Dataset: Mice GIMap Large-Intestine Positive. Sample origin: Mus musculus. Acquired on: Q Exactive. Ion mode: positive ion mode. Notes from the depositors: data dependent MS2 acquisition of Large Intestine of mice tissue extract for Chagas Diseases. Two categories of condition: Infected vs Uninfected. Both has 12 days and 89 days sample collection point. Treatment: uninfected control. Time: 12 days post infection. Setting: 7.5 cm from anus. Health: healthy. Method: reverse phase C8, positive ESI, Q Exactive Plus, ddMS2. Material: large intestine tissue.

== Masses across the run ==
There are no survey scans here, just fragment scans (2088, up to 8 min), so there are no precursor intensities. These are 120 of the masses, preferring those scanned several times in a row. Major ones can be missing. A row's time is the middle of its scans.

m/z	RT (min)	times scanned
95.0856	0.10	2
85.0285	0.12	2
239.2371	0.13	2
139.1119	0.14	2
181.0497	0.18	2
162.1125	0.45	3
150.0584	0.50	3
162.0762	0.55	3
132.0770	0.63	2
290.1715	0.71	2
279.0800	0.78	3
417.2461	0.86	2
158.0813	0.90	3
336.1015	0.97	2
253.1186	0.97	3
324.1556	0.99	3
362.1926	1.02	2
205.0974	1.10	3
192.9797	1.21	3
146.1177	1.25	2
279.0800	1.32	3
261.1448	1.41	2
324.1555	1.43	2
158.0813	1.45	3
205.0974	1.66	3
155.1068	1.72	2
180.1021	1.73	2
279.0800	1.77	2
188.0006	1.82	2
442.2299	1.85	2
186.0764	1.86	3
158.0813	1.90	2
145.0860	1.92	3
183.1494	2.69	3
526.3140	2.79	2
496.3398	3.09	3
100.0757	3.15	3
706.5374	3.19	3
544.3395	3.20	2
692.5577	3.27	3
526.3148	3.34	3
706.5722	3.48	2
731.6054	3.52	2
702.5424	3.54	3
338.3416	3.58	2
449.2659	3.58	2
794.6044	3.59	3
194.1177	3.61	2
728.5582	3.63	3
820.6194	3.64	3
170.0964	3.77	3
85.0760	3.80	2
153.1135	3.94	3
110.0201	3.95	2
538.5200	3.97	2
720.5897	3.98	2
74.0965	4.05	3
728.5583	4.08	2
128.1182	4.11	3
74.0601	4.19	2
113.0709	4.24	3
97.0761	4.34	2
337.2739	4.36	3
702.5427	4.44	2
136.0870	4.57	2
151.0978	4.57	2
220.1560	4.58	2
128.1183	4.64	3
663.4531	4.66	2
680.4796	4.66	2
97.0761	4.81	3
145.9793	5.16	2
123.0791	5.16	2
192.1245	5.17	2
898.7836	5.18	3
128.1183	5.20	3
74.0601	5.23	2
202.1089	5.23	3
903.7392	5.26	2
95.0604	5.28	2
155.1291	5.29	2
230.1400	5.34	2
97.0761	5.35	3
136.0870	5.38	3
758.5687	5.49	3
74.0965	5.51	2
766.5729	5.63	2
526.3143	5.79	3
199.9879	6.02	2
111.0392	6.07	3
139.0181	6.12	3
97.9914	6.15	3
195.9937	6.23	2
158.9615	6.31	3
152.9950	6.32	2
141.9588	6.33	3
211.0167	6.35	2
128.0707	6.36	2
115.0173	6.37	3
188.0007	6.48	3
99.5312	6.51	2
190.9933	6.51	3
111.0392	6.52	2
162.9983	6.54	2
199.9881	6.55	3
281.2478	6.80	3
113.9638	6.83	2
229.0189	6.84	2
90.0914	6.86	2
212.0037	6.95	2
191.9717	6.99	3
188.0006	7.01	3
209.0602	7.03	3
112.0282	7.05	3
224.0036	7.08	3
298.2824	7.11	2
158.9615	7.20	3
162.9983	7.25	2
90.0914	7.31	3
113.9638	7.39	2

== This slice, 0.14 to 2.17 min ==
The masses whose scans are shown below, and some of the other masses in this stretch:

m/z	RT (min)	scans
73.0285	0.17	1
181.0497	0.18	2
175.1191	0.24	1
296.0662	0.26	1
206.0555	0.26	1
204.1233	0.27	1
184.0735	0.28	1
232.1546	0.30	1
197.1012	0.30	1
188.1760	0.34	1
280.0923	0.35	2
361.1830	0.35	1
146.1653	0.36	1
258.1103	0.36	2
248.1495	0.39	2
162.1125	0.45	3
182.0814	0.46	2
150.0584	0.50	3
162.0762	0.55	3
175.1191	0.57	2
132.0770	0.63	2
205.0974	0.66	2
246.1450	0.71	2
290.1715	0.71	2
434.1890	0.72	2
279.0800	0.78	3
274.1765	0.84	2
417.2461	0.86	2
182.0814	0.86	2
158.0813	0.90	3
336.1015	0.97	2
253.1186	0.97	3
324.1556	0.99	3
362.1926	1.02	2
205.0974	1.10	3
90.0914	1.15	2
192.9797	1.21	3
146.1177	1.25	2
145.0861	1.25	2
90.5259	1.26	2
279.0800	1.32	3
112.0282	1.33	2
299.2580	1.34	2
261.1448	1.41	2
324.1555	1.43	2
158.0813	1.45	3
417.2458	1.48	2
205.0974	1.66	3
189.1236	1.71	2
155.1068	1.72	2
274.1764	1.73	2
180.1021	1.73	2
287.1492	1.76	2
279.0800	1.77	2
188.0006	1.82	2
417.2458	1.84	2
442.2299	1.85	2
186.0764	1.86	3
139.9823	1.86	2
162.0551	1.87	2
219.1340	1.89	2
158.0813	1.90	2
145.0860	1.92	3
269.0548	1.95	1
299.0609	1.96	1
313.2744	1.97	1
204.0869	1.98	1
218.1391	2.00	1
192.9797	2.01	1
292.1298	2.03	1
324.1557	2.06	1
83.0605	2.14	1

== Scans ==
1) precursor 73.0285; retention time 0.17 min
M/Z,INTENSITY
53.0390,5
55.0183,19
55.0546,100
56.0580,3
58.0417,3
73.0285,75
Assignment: Likely formula C3H4O2 ([M+H]+, ion C3H5O2+).

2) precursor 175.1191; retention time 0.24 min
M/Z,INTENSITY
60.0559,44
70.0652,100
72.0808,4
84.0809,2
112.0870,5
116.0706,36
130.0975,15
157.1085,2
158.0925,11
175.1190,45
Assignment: [M+H]+, C6H14N4O2, C(CCC(N)C(=O)O)NC(=N)N, Arginine [level 2]. Class: Carboxylic acids and derivatives.

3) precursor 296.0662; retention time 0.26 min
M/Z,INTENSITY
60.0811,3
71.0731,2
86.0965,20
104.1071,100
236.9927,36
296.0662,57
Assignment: [M+K]+ of C8H20NO6P: Glycero-3-phosphocholine, C[N+](C)(C)CCOP(=O)([O-])OCC(O)CO. Class: Glycerophospholipids.
Structure candidates for C8H20NO6P [M+K]+, most likely first:
  Glycero-3-phosphocholine, C[N+](C)(C)CCOP(=O)([O-])OCC(O)CO, p=95%
  other, p=5%

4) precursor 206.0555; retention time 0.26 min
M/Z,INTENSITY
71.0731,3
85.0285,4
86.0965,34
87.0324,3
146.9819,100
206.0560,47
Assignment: [M+Na]+ of C5H14NO4P, probably Phosphocholine, C[N+](C)(C)CCOP(=O)([O-])O. Class: Organic phosphoric acids and derivatives.
Structure candidates for C5H14NO4P [M+Na]+, most likely first:
  Phosphocholine, C[N+](C)(C)CCOP(=O)([O-])O, p=90%
  other, p=10%

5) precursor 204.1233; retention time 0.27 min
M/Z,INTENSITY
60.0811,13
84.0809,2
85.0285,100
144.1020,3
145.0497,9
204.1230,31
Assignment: The ion is C9H18NO4+. Class: Carboxylic acids and derivatives.

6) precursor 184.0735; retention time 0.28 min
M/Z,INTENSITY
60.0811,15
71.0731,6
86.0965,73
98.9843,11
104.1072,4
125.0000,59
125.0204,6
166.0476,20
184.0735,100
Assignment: Appears at about the same time as scan 4, and together they fit one molecule, C5H14NO4P, as [M+Na]+ there and [M+H]+ here. The ion is then C5H15NO4P+.
Structure candidates for C5H14NO4P [M]+, most likely first:
  Phosphocholine, C[N+](C)(C)CCOP(=O)([O-])O, p=48%
  other, p=52%

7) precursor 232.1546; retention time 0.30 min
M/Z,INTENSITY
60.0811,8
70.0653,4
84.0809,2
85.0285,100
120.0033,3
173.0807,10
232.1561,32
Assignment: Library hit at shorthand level: CAR 4:0 | C11H22NO4 | [M]+. Compound class: acylcarnitine.

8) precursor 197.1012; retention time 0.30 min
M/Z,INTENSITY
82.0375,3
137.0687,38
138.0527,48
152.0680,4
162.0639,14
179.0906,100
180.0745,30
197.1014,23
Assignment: Elutes with scan 2, and together they fit one molecule, C6H14N4O2, as [M+H]+ there and [M+Na]+ here. [M+Na]+ of Arginine (C6H14N4O2); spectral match. O=C(O)C(N)CCCNC(=N)N. (Carboxylic acids and derivatives)

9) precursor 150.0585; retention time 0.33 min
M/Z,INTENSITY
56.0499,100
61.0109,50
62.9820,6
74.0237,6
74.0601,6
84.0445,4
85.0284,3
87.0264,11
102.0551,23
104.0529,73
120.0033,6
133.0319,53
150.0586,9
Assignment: Putatively Methionine (C5H11NO2S, [M+H]+): CSCCC(N)C(=O)O. Class: Organic acids and derivatives > Carboxylic acids and derivatives.

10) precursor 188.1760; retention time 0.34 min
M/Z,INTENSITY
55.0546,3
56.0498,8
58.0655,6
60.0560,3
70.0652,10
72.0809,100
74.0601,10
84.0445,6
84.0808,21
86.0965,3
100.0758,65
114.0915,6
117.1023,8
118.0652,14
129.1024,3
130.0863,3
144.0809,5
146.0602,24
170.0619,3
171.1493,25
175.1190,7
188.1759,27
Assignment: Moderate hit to N1-Acetylspermidine, N(CCCNCCCCN)C(C)=O; C9H21N3O as [M+H]+. The formula is firmer than the structure. Belongs to Organic acids and derivatives / Carboximidic acids and derivatives.

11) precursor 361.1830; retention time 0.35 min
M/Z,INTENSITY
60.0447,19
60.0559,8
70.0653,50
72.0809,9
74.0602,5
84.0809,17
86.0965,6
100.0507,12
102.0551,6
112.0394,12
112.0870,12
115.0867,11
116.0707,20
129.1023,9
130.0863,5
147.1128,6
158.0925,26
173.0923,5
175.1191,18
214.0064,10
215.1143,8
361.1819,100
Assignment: Likely formula C13H24N6O6 ([M+H]+, ion C13H25N6O6+). Class: Polypeptides.

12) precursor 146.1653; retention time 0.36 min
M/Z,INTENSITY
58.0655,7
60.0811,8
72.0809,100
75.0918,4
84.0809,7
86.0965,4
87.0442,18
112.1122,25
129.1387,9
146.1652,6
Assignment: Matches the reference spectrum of spermidine. Formula C7H19N3, ion [M+H]+, structure NCCCCNCCCN. Belongs to Organonitrogen compounds.

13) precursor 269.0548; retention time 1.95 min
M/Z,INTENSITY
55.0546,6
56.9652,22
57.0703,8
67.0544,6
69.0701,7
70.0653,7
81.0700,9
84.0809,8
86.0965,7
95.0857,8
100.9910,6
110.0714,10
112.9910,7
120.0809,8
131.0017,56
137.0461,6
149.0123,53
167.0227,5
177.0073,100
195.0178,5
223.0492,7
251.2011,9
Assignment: Likely metal adduct ion.

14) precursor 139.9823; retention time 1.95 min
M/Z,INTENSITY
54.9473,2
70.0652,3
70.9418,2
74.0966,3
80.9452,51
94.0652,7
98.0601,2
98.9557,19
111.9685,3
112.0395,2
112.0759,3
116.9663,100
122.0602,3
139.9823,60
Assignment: Likely inorganic or metal-containing ion.

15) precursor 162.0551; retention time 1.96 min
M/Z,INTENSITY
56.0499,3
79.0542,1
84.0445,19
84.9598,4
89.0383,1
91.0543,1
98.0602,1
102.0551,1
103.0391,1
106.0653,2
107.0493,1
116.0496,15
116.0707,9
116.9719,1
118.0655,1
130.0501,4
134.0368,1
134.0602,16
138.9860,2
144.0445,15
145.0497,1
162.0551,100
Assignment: Likely formula C9H7NO2 ([M+H]+, ion C9H8NO2+).
Structure candidates for C9H7NO2 [M+H]+, most likely first:
  2,8-Quinolinediol, O=c1ccc2cccc(O)c2[nH]1, p=10%
  Quinoline-4,8-diol, Oc1ccnc2c(O)cccc12, p=10%
  3-hydroxy-1H-quinolin-2-one, O=c1[nH]c2ccccc2cc1O, p=4%
  4,6-Dihydroxyquinoline, O=c1cc[nH]c2ccc(O)cc12, p=4%
  1,5-isoquinolinediol, O=c1[nH]ccc2c(O)cccc12, p=3%
  other, p=69%

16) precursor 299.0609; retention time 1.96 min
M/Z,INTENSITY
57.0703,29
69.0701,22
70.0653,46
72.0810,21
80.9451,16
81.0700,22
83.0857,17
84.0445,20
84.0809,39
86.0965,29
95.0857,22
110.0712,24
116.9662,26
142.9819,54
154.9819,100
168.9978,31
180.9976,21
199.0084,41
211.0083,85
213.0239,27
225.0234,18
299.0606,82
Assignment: Candidate ion formulas, none certain: C11H12FN4O3S+ 0.14. Small ions: 110.0712 C5H8N3+, 86.0965 C5H12N+, 84.0809 C5H10N+, 70.0653 C4H8N+, 57.0703 C4H9+. Possible markers: 110.0712 (histidine immonium), 86.0965 (leucine or isoleucine immonium), 84.0809 (lysine or pipecolate immonium).

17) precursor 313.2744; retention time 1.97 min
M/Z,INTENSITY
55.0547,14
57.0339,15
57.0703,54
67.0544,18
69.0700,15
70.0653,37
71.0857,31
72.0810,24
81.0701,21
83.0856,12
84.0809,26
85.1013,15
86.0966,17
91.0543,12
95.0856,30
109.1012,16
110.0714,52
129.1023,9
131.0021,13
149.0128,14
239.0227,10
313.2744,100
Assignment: Small ions: 110.0714 C5H8N3+, 95.0856 C7H11+, 71.0857 C5H11+, 70.0653 C4H8N+, 57.0703 C4H9+. Possible markers: 110.0714 (histidine immonium), 70.0653 (proline immonium).

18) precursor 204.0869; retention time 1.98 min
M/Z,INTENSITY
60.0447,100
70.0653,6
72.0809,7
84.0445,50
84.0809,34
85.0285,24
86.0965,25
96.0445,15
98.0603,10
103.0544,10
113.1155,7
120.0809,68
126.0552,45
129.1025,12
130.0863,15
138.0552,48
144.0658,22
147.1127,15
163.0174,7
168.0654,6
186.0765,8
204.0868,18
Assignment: The ion is C8H14NO5+. A better scan would help confirm this.
Structure candidates, most likely first:
  N-Acetyl-glucopyranosylamine, CC(=O)NC1OC(CO)C(O)C(O)C1O as [M+H-H2O]+, p=18%
  CC1=NC2C(O1)OC(CO)C(O)C2O as [M+H]+, p=3%
  N-acetylglucosamine, CC(=O)NC1C(O)OC(CO)C(O)C1O as [M+H-H2O]+, p=3%
  other, p=76%

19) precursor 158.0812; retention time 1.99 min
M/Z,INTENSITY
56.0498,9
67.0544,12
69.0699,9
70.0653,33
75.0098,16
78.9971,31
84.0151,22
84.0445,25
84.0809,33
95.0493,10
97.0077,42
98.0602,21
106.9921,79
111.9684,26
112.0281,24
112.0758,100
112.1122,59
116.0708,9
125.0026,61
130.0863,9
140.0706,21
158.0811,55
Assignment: The ion is C7H12NO3+.

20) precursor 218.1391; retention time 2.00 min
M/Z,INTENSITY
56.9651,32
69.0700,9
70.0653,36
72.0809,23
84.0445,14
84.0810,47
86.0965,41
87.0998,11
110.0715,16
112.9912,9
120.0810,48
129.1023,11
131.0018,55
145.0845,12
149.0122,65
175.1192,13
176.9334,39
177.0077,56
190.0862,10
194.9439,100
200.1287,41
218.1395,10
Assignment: Best ion formula, uncertain: C10H20NO4+. A better scan would help confirm this. Some main peaks are unassigned, so the spectrum may be mixed.

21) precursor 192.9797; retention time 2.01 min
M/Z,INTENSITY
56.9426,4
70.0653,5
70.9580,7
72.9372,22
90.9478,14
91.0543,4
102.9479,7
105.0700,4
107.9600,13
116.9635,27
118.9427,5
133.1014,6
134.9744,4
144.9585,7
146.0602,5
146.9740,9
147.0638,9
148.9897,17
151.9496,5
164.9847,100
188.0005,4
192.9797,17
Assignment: Probably not a sample metabolite as such: iron adduct ion, FeC4H9O5+.

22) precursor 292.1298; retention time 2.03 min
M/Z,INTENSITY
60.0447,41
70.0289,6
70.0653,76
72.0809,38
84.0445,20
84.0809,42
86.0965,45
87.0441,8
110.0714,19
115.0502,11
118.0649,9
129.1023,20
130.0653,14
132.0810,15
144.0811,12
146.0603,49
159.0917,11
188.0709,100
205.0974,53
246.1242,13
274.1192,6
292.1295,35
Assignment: Likely NC(CO)C(=O)NC(Cc1c[nH]c2ccccc12)C(=O)O or a close isomer (C14H17N3O4, [M+H]+). Class: Carboxylic acids and derivatives.

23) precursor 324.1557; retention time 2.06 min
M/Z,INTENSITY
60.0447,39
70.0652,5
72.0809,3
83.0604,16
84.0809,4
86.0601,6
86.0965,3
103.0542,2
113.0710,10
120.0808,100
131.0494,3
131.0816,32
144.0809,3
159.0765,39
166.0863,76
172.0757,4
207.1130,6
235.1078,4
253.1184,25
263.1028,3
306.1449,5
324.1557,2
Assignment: Likely Ala-Ser-Phe, CC(N)C(=O)NC(CO)C(=O)NC(Cc1ccccc1)C(=O)O or a close isomer (C15H21N3O5, [M+H]+). Class: Polypeptides.

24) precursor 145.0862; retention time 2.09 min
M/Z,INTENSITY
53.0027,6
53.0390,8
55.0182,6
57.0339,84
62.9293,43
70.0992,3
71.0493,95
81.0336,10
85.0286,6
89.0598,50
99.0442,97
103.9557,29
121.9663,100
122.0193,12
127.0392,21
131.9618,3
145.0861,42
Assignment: The ion is C7H13O3+.
Structure candidates, most likely first:
  1-butyrylglycerol, CCCC(=O)OCC(O)CO as [M+H-H2O]+, p=21%
  3-oxopropyl butanoate, CCCC(=O)OCCC=O as [M+H]+, p=3%
  other, p=76%

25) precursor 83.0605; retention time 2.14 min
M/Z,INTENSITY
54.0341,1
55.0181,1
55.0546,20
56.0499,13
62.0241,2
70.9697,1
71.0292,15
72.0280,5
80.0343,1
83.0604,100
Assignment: Likely formula C4H6N2 ([M+H]+, ion C4H7N2+).

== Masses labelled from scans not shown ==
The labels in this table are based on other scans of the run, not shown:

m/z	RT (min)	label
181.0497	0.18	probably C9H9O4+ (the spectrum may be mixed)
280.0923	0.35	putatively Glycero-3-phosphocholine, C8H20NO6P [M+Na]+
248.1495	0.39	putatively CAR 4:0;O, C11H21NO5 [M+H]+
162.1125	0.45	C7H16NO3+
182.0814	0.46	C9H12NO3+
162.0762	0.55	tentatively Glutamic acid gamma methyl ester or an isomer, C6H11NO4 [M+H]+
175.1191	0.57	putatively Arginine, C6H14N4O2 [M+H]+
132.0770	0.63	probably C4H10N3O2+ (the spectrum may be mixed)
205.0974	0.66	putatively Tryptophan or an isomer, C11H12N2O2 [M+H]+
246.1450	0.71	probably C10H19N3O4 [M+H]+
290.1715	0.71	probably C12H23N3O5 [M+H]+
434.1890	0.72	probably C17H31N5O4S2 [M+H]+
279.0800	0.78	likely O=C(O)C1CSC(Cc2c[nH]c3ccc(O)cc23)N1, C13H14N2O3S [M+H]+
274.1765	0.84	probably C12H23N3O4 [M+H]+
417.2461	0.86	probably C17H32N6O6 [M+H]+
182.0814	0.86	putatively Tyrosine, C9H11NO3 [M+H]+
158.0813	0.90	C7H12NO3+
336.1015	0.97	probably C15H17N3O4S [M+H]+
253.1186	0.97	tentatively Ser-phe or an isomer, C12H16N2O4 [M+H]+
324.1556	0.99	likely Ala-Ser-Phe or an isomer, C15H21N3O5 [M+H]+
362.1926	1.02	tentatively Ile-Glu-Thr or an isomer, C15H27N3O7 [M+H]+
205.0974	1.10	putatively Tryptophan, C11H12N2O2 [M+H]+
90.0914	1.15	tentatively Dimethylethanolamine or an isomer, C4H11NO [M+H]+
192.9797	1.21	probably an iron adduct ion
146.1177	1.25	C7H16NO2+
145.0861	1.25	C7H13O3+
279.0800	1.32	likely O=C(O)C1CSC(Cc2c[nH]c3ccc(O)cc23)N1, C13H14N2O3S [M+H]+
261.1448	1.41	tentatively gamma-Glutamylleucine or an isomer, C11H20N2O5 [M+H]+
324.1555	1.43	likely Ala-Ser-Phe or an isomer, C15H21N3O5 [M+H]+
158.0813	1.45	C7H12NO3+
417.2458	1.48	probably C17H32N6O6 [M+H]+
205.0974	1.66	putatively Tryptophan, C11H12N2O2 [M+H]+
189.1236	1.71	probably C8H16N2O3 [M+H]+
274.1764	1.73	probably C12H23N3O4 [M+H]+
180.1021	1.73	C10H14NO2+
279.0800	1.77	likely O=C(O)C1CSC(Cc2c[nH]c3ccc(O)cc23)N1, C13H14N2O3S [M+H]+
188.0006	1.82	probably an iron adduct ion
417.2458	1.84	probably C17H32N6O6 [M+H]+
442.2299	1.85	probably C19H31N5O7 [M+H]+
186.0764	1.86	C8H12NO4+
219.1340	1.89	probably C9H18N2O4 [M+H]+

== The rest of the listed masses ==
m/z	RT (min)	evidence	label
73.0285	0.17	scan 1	probably C3H4O2 [M+H]+
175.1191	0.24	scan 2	putatively Arginine, C6H14N4O2 [M+H]+
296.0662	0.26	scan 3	Glycero-3-phosphocholine, C8H20NO6P [M+K]+
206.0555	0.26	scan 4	likely Phosphocholine, C5H14NO4P [M+Na]+
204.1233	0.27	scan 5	C9H18NO4+
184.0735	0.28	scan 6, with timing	probably [M+H]+ of the molecule that gives 206.0555 (likely Phosphocholine)
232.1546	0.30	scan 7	putatively CAR 4:0, C11H22NO4 [M]+
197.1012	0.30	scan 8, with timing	probably [M+Na]+ of the molecule that gives 175.1191 (putatively Arginine)
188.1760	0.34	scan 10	tentatively N1-Acetylspermidine or an isomer, C9H21N3O [M+H]+
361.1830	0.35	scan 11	probably C13H24N6O6 [M+H]+
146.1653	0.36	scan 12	putatively spermidine, C7H19N3 [M+H]+
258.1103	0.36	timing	probably [M+H]+ of the molecule that gives 280.0923 (putatively Glycero-3-phosphocholine)
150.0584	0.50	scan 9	putatively Methionine, C5H11NO2S [M+H]+
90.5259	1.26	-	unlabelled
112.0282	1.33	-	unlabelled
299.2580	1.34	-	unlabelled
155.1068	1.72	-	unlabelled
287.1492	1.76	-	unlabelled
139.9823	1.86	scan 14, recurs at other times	probably an inorganic or metal-containing ion (perhaps background, or a peak's tail)
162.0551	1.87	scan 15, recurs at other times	probably C9H7NO2 [M+H]+ (perhaps background, or a peak's tail)
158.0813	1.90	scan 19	probably C7H12NO3+
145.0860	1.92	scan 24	C7H13O3+
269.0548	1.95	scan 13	probably a metal adduct ion
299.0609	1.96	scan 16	unlabelled
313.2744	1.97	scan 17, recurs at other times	unlabelled (perhaps background, or a peak's tail)
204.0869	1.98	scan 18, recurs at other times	probably C8H14NO5+ (perhaps background, or a peak's tail)
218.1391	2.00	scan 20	tentatively C10H20NO4+ (the spectrum may be mixed)
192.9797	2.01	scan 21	probably an iron adduct ion
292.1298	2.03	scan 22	likely NC(CO)C(=O)NC(Cc1c[nH]c2ccccc12)C(=O)O or an isomer, C14H17N3O4 [M+H]+
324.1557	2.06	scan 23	likely Ala-Ser-Phe or an isomer, C15H21N3O5 [M+H]+
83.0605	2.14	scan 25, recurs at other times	probably C4H6N2 [M+H]+ (perhaps background, or a peak's tail)

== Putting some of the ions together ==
- At 0.24 min, 2 masses probably come from one molecule, putatively Arginine (C6H14N4O2): 175.1191 [M+H]+ and 197.1012 [M+Na]+.
- At 0.26 min, 2 masses probably come from one molecule, likely Phosphocholine (C5H14NO4P): 206.0555 [M+Na]+ and 184.0735 [M+H]+.
- At 0.35 min, 2 masses probably come from one molecule, putatively Glycero-3-phosphocholine (C8H20NO6P): 280.0923 [M+Na]+ and 258.1103 [M+H]+.